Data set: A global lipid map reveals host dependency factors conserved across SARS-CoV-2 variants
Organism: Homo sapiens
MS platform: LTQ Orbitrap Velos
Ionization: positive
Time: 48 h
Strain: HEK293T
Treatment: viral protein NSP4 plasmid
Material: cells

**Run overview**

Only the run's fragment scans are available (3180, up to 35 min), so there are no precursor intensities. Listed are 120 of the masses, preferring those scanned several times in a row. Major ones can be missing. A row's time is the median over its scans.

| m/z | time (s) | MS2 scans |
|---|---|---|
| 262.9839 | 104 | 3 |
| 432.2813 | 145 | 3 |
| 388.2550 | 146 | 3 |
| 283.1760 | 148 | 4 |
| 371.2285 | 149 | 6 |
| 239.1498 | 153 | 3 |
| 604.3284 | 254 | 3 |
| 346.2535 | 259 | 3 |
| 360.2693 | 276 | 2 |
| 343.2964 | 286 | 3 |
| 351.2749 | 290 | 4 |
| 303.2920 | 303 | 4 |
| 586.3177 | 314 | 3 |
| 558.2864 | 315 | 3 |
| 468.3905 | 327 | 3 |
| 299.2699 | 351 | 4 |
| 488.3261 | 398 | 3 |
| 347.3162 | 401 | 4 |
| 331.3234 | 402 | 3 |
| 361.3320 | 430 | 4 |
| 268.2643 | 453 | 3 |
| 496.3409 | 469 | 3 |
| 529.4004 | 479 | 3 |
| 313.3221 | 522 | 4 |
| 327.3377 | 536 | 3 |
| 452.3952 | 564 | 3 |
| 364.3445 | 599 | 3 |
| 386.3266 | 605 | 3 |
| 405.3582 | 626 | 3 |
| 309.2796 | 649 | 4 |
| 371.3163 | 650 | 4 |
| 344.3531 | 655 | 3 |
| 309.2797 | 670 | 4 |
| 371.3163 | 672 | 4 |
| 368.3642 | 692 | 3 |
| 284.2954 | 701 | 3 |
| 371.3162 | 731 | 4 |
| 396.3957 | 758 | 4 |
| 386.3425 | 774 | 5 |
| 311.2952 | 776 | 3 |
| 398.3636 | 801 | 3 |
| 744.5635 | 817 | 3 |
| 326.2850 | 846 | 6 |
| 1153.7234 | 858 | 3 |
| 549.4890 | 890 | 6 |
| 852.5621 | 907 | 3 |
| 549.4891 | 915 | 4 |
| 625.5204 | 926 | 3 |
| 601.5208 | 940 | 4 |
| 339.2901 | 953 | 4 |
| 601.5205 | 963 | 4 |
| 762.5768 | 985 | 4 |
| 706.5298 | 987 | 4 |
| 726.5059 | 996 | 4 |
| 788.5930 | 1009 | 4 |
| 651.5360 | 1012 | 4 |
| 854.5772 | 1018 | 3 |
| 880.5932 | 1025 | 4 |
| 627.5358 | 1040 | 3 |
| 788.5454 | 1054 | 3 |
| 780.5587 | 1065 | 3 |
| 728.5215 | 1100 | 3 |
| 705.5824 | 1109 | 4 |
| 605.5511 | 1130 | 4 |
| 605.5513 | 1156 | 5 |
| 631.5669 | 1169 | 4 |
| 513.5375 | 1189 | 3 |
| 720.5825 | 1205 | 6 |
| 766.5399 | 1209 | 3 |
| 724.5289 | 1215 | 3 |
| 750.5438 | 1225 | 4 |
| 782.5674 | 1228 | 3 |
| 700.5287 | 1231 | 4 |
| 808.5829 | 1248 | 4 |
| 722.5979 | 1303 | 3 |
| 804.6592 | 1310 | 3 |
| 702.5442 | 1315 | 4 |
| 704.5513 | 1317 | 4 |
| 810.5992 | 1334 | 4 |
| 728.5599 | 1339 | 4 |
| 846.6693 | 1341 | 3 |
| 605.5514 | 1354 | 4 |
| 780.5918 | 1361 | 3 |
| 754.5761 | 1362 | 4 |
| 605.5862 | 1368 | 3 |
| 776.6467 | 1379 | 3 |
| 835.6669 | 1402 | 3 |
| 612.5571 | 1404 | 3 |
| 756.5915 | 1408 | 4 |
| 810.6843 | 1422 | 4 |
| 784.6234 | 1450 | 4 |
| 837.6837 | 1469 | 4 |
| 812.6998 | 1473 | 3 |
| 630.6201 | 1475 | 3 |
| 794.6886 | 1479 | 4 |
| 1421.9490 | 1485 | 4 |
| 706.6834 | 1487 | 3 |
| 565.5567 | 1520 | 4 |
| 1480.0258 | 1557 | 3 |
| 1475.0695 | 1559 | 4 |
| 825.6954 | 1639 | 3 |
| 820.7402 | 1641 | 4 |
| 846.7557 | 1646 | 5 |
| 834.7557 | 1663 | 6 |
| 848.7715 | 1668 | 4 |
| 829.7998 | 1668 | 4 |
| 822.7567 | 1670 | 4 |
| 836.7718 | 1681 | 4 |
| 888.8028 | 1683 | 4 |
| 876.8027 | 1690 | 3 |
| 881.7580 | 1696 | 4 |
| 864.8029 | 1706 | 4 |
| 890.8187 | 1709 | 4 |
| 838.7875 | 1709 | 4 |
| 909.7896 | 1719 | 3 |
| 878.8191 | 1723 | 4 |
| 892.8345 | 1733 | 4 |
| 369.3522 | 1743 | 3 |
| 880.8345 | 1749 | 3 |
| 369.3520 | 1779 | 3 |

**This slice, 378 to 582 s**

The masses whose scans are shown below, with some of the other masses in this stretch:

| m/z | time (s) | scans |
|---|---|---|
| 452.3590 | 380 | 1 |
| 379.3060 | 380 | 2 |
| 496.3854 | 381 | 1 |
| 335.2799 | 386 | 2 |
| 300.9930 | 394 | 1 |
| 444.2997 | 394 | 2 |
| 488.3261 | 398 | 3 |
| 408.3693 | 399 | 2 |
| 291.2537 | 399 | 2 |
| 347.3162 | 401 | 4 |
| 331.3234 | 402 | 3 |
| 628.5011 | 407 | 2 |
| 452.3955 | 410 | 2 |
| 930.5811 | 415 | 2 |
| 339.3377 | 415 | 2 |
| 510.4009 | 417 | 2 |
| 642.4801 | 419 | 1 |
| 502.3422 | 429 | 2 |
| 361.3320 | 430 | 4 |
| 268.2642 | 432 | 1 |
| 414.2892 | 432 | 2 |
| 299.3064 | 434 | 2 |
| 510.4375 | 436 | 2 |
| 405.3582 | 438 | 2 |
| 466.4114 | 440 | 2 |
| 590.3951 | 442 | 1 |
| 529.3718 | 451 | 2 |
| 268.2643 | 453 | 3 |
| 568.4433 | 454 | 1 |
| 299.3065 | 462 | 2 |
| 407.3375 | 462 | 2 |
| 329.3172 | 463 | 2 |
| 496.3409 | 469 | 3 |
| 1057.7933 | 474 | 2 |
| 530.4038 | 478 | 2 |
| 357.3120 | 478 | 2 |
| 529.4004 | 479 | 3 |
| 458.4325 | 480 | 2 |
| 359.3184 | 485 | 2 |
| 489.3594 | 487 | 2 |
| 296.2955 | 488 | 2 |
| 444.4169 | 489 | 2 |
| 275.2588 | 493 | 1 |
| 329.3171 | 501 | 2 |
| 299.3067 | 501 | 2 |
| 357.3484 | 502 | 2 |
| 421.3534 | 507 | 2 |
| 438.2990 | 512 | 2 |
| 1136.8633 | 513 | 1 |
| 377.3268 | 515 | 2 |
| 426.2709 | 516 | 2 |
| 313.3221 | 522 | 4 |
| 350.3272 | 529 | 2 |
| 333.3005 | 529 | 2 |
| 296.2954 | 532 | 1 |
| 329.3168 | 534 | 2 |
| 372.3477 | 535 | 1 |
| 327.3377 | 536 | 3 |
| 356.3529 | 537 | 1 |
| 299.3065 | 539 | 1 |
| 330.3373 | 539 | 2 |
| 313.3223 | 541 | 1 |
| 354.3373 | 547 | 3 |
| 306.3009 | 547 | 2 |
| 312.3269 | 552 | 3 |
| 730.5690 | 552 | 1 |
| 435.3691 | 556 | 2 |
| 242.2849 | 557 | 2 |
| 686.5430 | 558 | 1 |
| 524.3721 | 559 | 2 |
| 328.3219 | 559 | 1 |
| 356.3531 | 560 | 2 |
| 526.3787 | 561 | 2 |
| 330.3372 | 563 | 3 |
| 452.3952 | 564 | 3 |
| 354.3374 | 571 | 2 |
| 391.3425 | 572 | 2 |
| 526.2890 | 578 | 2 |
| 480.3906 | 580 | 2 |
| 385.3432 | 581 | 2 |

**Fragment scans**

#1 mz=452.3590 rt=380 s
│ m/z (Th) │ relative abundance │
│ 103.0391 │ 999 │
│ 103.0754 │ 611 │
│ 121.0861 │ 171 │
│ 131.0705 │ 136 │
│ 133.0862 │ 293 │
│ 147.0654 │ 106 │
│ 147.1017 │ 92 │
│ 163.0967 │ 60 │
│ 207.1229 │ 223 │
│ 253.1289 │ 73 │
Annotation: Tentative formulas, best first: C23H50NO7+, score 0.67. The first would be C23H46O7 as [M+NH4]+. Assuming C23H50NO7+: fragment formulas: 253.1289 C10H21O7+, 207.1229 C9H19O5+, 163.0967 C7H15O4+, 147.1017 C7H15O3+, 147.0654 C6H11O4+, 133.0862 C6H13O3+, 131.0705 C6H11O3+, 121.0861 C5H13O3+, 103.0754 C5H11O2+, 103.0391 C4H7O3+.

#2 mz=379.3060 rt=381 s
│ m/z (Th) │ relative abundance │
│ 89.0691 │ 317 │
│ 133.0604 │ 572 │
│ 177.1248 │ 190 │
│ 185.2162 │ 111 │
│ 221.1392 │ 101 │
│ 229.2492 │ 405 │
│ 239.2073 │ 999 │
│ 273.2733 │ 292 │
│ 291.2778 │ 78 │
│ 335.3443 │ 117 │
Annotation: Ion formula C20H43O6+; adduct and structure open. This scan alone may not settle the call. Much of the strong signal is not assigned to this ion.

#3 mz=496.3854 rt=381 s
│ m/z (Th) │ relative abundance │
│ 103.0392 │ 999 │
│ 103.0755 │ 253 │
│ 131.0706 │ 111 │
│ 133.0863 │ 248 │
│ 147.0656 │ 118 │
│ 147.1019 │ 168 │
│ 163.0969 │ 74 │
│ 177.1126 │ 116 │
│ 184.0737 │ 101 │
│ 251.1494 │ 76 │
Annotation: Likely CCCCCCCCCCCCCOCCOCCOCCOCCOCCOCC(=O)O or a close isomer (C25H50O8, [M+NH4]+). Confidence 0.72. Likely class: Carboxylic acids and derivatives.
Peak formulas, by exact mass: 103.0392 = C4H7O3+ | 103.0755 = C5H11O2+ | 131.0706 = C6H11O3+ | 133.0863 = C6H13O3+ | 147.0656 = C6H11O4+ | 147.1019 = C7H15O3+ | 163.0969 = C7H15O4+ | 177.1126 = C8H17O4+ | 251.1494 = C11H23O6+

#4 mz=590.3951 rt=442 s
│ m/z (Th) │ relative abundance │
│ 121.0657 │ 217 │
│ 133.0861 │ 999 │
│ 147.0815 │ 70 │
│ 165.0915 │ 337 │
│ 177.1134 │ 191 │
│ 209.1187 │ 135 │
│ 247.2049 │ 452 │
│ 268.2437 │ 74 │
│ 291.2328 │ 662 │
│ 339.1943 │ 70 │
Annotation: Small ions: 165.0915 C10H13O2+, 133.0861 C6H13O3+. Commonly read as 133.0861 (polyethylene glycol unit), though other structures fit.

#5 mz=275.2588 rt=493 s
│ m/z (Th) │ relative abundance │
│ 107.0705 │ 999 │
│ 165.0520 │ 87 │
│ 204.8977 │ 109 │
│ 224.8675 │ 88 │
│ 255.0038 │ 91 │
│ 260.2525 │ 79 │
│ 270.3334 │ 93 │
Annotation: Ion formula probably C16H35O3+. This scan alone may not settle the call. Confidence 0.81.
Peak formulas, by exact mass: 107.0705 = C4H11O3+
Structure candidates for C16H34O3 [M+H]+, most likely first: 2-(2-dodecoxyethoxy)ethanol, CCCCCCCCCCCCOCCOCCO: 0.19 | not listed: 0.81

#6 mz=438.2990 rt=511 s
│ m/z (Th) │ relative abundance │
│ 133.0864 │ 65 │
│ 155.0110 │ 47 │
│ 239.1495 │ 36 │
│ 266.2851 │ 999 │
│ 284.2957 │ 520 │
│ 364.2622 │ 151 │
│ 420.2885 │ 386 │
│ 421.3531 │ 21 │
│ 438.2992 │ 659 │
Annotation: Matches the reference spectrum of LPE O-16:1: C21H44NO6P, ion [M+H]+. (ether lysophosphatidylethanolamine).
Peak formulas, by exact mass: 155.0110 = C3H8O5P+ | 266.2851 = C18H36N+ | 284.2957 = C18H38NO+ | 364.2622 = C18H39NO4P+ | 420.2885 = C21H43NO5P+ | 438.2992 = C21H45NO6P+ precursor

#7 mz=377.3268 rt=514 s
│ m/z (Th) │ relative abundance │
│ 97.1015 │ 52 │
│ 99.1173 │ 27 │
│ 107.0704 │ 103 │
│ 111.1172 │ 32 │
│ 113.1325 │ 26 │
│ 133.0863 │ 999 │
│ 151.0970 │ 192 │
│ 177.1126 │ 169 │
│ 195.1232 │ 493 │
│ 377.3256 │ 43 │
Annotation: Likely formula C21H44O5 ([M+H]+, ion C21H45O5+). Confidence 0.99. Likely class: Organooxygen compounds.
Peak formulas, by exact mass: 97.1015 = C7H13+ | 107.0704 = C4H11O3+ | 151.0970 = C6H15O4+ | 195.1232 = C8H19O5+ | 377.3256 = C21H45O5+ precursor

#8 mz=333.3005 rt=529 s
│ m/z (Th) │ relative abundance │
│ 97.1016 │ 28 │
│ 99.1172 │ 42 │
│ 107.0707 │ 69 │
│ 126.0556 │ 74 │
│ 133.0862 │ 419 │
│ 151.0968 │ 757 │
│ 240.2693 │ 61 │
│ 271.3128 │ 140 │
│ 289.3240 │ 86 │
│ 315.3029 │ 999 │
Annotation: Ion formula C19H41O4+; adduct and structure open. Confidence 0.95. Likely class: Organooxygen compounds.
Peak formulas, by exact mass: 99.1172 = C7H15+ | 107.0707 = C4H11O3+ | 151.0968 = C6H15O4+

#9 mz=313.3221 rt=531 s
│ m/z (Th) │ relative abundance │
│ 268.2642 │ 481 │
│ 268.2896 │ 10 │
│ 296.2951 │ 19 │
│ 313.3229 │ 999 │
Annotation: Tentatively N-[3-(dimethylamino)propyl]tetradecanamide, CCCCCCCCCCCCCC(=O)NCCCN(C)C or a related isomer (C19H40N2O, [M+H]+). Confidence 0.64. Likely class: Fatty Acyls.
Peak formulas, by exact mass: 268.2642 = C17H34NO+ | 296.2951 = C19H38NO+ | 313.3229 = C19H41N2O+ precursor

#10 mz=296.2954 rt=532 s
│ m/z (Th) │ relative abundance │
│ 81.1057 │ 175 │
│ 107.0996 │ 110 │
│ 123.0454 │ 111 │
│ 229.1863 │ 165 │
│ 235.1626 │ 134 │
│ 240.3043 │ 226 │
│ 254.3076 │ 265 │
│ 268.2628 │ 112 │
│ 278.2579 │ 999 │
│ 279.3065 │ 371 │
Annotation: Ion formula probably C19H38NO+. Another ion of the same compound would help confirm this. Much of the strong signal is not assigned to this ion.

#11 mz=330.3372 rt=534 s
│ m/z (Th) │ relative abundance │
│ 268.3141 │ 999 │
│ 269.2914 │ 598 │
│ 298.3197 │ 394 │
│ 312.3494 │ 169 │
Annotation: Ion formula C20H44NO2+; adduct and structure open. Much of the strong signal is not assigned to this ion.

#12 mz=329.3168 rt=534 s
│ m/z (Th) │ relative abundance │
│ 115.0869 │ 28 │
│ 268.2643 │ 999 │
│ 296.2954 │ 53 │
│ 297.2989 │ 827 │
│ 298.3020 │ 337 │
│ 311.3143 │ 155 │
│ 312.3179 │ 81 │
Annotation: Ion formula probably C19H41N2O2+. This scan alone may not settle the call.

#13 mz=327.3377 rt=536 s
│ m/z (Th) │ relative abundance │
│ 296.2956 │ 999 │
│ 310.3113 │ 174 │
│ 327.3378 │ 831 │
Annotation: Ion formula C20H43N2O+; adduct and structure open. Confidence 0.98.
Peak formulas, by exact mass: 296.2956 = C19H38NO+ | 310.3113 = C20H40NO+ | 327.3378 = C20H43N2O+ precursor

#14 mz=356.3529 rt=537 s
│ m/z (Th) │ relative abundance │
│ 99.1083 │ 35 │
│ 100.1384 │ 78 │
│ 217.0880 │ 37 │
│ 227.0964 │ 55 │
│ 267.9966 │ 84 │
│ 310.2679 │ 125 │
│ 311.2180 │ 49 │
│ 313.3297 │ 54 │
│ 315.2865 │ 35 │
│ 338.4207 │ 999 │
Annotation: Ion formula C22H46NO2+; adduct and structure open. Much of the strong signal is not assigned to this ion.

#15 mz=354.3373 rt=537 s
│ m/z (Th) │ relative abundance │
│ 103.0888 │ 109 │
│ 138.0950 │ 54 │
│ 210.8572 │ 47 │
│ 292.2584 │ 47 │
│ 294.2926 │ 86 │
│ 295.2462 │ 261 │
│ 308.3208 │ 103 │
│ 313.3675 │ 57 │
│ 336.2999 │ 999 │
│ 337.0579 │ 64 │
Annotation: Ion formula probably C22H44NO2+.

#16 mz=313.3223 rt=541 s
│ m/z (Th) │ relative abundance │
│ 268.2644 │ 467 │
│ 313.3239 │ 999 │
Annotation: Likely formula C19H40N2O ([M+H]+, ion C19H41N2O+). This scan alone may not settle the call. Confidence 0.71.
Peak formulas, by exact mass: 268.2644 = C17H34NO+ | 313.3239 = C19H41N2O+ precursor
Structure candidates for C19H40N2O [M+H]+, most likely first: N-[3-(dimethylamino)propyl]tetradecanamide, CCCCCCCCCCCCCC(=O)NCCCN(C)C: 0.35 | N-[3-(dimethylamino)propyl]-2-hexyloctanamide, CCCCCCC(CCCCCC)C(=O)NCCCN(C)C: 0.03 | not listed: 0.62

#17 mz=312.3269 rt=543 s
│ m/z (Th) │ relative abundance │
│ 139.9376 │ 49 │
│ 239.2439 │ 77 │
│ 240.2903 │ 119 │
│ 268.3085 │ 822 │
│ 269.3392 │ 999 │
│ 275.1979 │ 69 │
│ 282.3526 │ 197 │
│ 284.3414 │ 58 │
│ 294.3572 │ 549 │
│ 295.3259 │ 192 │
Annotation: Ion formula probably C20H42NO+. This scan alone may not settle the call. Much of the strong signal is not assigned to this ion.

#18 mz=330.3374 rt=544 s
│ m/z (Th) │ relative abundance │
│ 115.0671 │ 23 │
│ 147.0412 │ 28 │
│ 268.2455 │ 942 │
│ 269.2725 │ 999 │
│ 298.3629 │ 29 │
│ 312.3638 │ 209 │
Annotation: Ion formula C20H44NO2+; adduct and structure open. Much of the strong signal is not assigned to this ion.

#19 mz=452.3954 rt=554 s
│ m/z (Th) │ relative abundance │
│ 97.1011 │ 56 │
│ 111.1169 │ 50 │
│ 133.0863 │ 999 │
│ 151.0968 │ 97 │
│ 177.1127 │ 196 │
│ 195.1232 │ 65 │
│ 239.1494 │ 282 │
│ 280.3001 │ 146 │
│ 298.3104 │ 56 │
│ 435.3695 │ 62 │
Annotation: Likely formula C24H50O6 ([M+NH4]+, ion C24H54NO6+). Confidence 0.92.
Peak formulas, by exact mass: 97.1011 = C7H13+ | 111.1169 = C8H15+ | 151.0968 = C6H15O4+ | 195.1232 = C8H19O5+ | 239.1494 = C10H23O6+ | 435.3695 = C24H51O6+
Structure candidates for C24H50O6 [M+NH4]+, most likely first: CCCCCCCCCCCCCCOCCOCCOCCOCCOCCO: 0.55 | not listed: 0.45

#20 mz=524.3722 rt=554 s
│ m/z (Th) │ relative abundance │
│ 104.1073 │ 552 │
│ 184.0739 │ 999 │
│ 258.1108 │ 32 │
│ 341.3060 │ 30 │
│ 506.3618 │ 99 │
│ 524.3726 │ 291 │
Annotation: Level 3: LPC 18:0 | C26H54NO7P | [M+H]+.
Peak formulas, by exact mass: 104.1073 = C5H14NO+ | 184.0739 = C5H15NO4P+ | 506.3618 = C26H53NO6P+ | 524.3726 = C26H55NO7P+ precursor

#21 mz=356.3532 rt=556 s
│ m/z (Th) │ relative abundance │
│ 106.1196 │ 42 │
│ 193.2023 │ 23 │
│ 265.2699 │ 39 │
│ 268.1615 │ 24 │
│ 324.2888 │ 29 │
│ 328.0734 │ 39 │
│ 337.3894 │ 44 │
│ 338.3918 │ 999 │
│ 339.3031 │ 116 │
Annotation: Ion formula probably C22H46NO2+. Much of the strong signal is not assigned to this ion.

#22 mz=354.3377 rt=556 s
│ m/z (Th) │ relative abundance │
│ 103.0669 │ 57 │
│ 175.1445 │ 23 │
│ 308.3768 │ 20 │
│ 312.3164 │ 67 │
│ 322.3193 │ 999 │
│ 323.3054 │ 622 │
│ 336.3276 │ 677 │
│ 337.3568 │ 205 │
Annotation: Ion formula probably C22H44NO2+. This scan alone may not settle the call. Much of the strong signal is not assigned to this ion.

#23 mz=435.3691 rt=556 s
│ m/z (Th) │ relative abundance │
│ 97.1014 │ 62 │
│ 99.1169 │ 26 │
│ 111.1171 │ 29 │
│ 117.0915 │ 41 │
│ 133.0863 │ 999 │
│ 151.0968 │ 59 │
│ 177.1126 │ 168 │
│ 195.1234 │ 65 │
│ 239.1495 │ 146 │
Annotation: Tentatively CCCCCCCCCCCCCCOCCOCCOCCOCCOCCO or a related isomer (C24H50O6, [M+H]+). Confidence 0.54. Likely class: Organooxygen compounds.
Peak formulas, by exact mass: 97.1014 = C7H13+ | 117.0915 = C6H13O2+ | 151.0968 = C6H15O4+ | 195.1234 = C8H19O5+ | 239.1495 = C10H23O6+

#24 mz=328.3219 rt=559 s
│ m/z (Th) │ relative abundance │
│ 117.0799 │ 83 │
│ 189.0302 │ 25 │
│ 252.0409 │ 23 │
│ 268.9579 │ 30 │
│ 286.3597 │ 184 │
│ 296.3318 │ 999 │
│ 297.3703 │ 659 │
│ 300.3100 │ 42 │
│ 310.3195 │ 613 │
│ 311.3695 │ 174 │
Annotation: Ion formula C20H42NO2+; adduct and structure open. Much of the strong signal is not assigned to this ion.

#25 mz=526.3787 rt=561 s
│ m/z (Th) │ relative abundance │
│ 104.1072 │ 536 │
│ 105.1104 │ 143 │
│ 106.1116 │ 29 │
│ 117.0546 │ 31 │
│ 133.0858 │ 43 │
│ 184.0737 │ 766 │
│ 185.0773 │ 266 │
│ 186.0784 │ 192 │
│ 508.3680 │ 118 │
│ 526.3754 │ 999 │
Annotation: Ion formula C26H55NO7P+; adduct and structure open. What was isolated is the M+2 isotope of that ion. Confidence 0.97.

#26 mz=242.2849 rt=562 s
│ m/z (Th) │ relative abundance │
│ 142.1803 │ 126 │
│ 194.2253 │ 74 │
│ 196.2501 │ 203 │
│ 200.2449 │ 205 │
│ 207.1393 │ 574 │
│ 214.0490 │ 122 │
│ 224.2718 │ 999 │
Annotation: Ion formula probably C16H36N+. Much of the strong signal is not assigned to this ion.

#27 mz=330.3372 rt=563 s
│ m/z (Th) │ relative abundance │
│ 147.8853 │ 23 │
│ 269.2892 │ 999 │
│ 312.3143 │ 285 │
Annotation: Ion formula C20H44NO2+; adduct and structure open. Much of the strong signal is not assigned to this ion.

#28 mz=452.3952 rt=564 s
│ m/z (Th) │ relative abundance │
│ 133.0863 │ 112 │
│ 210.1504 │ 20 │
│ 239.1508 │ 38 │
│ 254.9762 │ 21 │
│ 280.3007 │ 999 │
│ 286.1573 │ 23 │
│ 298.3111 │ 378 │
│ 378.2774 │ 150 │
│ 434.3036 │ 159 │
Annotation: Ion formula probably C24H54NO6+. Much of the strong signal is not assigned to this ion.

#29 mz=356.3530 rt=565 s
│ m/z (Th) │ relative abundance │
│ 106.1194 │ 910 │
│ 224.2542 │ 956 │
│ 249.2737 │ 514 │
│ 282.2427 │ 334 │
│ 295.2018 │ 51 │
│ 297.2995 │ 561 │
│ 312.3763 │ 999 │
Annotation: Ion formula C22H46NO2+; adduct and structure open.

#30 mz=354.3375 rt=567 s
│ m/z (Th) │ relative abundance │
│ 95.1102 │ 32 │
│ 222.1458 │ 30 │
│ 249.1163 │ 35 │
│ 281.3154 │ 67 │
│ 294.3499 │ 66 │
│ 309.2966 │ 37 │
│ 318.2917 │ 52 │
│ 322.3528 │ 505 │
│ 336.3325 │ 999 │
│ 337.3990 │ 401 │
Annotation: Ion formula probably C22H44NO2+. This scan alone may not settle the call. Much of the strong signal is not assigned to this ion.

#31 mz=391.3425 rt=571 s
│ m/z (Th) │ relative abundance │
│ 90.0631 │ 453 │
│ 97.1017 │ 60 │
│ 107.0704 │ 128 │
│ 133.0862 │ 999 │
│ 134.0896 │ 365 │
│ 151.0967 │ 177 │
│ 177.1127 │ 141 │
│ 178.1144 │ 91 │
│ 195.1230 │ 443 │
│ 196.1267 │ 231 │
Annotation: Tentatively 2-[2-[2-(2-tetradecoxyethoxy)ethoxy]ethoxy]ethanol, CCCCCCCCCCCCCCOCCOCCOCCOCCO or a related isomer (C22H46O5, [M+H]+). Confidence 0.53. Likely class: Organooxygen compounds.
Peak formulas, by exact mass: 97.1017 = C7H13+ | 107.0704 = C4H11O3+ | 151.0967 = C6H15O4+ | 195.1230 = C8H19O5+

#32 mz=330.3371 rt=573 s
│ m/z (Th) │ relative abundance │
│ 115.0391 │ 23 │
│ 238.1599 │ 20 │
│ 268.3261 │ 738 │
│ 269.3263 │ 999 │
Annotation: Ion formula C20H44NO2+; adduct and structure open.

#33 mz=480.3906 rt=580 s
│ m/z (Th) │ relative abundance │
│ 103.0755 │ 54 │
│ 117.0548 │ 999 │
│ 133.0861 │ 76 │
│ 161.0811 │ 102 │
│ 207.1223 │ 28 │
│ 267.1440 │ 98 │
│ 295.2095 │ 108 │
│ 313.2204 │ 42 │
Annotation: Likely formula C25H50O7 ([M+NH4]+, ion C25H54NO7+). Confidence 0.96. Likely class: Carboxylic acids and derivatives.
Peak formulas, by exact mass: 103.0755 = C5H11O2+ | 117.0548 = C5H9O3+ | 161.0811 = C7H13O4+ | 267.1440 = C11H23O7+
Structure candidates for C25H50O7 [M+NH4]+, most likely first: CCCCCCCCCCCCCCOCCOCCOCCOCCOCC(=O)OC (in silico): 0.22 | not listed: 0.78

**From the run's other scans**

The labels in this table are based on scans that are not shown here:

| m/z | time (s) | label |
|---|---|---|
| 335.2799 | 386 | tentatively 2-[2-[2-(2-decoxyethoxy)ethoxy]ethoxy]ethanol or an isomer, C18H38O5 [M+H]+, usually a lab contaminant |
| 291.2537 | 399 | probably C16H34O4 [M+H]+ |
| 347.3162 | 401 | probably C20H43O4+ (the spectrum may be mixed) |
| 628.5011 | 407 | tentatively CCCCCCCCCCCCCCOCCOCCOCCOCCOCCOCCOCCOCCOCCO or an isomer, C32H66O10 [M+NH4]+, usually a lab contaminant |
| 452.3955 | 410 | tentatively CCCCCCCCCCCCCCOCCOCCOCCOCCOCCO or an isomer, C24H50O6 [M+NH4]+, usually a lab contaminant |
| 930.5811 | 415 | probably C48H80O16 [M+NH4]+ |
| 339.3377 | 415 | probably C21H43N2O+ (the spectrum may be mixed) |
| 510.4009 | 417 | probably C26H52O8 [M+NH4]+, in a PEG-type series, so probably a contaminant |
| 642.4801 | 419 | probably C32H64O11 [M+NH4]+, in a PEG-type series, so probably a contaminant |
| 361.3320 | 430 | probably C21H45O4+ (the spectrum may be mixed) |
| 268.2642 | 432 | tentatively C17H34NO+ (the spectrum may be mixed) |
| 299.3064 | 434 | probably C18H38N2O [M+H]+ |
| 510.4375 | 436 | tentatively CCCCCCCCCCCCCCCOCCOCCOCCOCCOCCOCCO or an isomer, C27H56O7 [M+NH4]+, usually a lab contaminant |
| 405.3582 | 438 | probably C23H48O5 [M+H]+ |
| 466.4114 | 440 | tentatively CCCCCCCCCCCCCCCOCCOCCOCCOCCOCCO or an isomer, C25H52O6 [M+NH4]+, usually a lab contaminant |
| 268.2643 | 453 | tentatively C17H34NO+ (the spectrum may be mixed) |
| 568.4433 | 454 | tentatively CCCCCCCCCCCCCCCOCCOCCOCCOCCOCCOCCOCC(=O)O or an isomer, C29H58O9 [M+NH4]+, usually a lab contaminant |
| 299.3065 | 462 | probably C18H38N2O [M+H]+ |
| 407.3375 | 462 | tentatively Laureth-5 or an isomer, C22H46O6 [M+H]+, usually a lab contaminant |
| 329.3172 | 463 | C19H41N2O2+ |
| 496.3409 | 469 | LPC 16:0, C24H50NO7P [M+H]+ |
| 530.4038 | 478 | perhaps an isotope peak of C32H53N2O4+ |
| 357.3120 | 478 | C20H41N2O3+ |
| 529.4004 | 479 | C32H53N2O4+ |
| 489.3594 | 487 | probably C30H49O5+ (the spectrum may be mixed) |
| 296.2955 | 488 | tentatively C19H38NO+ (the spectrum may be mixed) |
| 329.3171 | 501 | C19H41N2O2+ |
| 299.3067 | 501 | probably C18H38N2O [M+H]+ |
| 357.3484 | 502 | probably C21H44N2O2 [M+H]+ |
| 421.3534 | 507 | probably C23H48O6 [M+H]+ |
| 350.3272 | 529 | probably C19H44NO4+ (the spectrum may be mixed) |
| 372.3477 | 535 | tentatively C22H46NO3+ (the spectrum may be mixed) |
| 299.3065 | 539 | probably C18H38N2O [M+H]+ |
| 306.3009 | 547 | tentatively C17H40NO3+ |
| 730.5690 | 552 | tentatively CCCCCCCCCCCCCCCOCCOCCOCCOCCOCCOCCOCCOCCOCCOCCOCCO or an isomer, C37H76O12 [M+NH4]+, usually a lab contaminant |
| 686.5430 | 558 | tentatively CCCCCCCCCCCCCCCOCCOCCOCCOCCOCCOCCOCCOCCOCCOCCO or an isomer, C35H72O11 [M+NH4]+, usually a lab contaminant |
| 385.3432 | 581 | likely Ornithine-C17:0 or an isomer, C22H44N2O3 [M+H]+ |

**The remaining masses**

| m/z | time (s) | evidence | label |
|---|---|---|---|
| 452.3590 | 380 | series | probably a PEG-type polymer or detergent, in a series with steps of C2H4O |
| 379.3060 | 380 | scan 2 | probably C20H43O6+ (the spectrum may be mixed) |
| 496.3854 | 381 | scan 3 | likely CCCCCCCCCCCCCOCCOCCOCCOCCOCCOCC(=O)O or an isomer, C25H50O8 [M+NH4]+, usually a lab contaminant |
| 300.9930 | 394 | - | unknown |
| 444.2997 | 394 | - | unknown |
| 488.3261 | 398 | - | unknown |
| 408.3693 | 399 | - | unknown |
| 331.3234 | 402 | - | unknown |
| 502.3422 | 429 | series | probably a PEG-type polymer or detergent, in a series with steps of C2H4O |
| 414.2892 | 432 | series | probably a PEG-type polymer or detergent, in a series with steps of C2H4O |
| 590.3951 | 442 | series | probably a PEG-type polymer or detergent, in a series with steps of C2H4O |
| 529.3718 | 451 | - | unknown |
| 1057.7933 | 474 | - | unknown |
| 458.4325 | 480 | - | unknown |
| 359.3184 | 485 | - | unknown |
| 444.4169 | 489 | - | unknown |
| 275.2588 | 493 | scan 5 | tentatively C16H35O3+ |
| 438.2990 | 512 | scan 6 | putatively LPE O-16:1, C21H44NO6P [M+H]+ |
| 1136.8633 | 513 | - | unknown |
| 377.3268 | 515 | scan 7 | probably C21H44O5 [M+H]+ |
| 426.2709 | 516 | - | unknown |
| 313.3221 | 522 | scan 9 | tentatively N-[3-(dimethylamino)propyl]tetradecanamide or an isomer, C19H40N2O [M+H]+, usually a lab contaminant |
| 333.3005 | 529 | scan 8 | C19H41O4+ |
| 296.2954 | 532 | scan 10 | tentatively C19H38NO+ (the spectrum may be mixed) |
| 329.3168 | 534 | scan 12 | tentatively C19H41N2O2+ |
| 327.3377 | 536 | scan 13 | C20H43N2O+ |
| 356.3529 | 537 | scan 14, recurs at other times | probably C22H46NO2+ (the spectrum may be mixed) (perhaps background, or a peak's tail) |
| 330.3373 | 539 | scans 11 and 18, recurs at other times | probably C20H44NO2+ (the spectrum may be mixed) (perhaps background, or a peak's tail) |
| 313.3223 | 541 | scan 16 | probably C19H40N2O [M+H]+ |
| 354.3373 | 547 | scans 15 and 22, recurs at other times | tentatively C22H44NO2+ (perhaps background, or a peak's tail) |
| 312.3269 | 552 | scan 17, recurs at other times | tentatively C20H42NO+ (the spectrum may be mixed) (perhaps background, or a peak's tail) |
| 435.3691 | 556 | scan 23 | tentatively CCCCCCCCCCCCCCOCCOCCOCCOCCOCCO or an isomer, C24H50O6 [M+H]+, usually a lab contaminant |
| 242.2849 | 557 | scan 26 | tentatively C16H36N+ (the spectrum may be mixed) |
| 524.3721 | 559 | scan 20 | LPC 18:0, C26H54NO7P [M+H]+ |
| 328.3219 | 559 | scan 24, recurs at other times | probably C20H42NO2+ (the spectrum may be mixed) (perhaps background, or a peak's tail) |
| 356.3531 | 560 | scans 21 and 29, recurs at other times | tentatively C22H46NO2+ (the spectrum may be mixed) (perhaps background, or a peak's tail) |
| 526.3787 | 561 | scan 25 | perhaps an isotope peak of C26H55NO7P+ |
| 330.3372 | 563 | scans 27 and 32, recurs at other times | probably C20H44NO2+ (the spectrum may be mixed) (perhaps background, or a peak's tail) |
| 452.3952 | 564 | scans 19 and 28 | probably C24H50O6 [M+NH4]+ |
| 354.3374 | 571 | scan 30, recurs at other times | tentatively C22H44NO2+ (the spectrum may be mixed) (perhaps background, or a peak's tail) |
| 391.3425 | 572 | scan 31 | tentatively 2-[2-[2-(2-tetradecoxyethoxy)ethoxy]ethoxy]ethanol or an isomer, C22H46O5 [M+H]+, usually a lab contaminant |
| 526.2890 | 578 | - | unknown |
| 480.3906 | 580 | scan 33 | probably C25H50O7 [M+NH4]+ |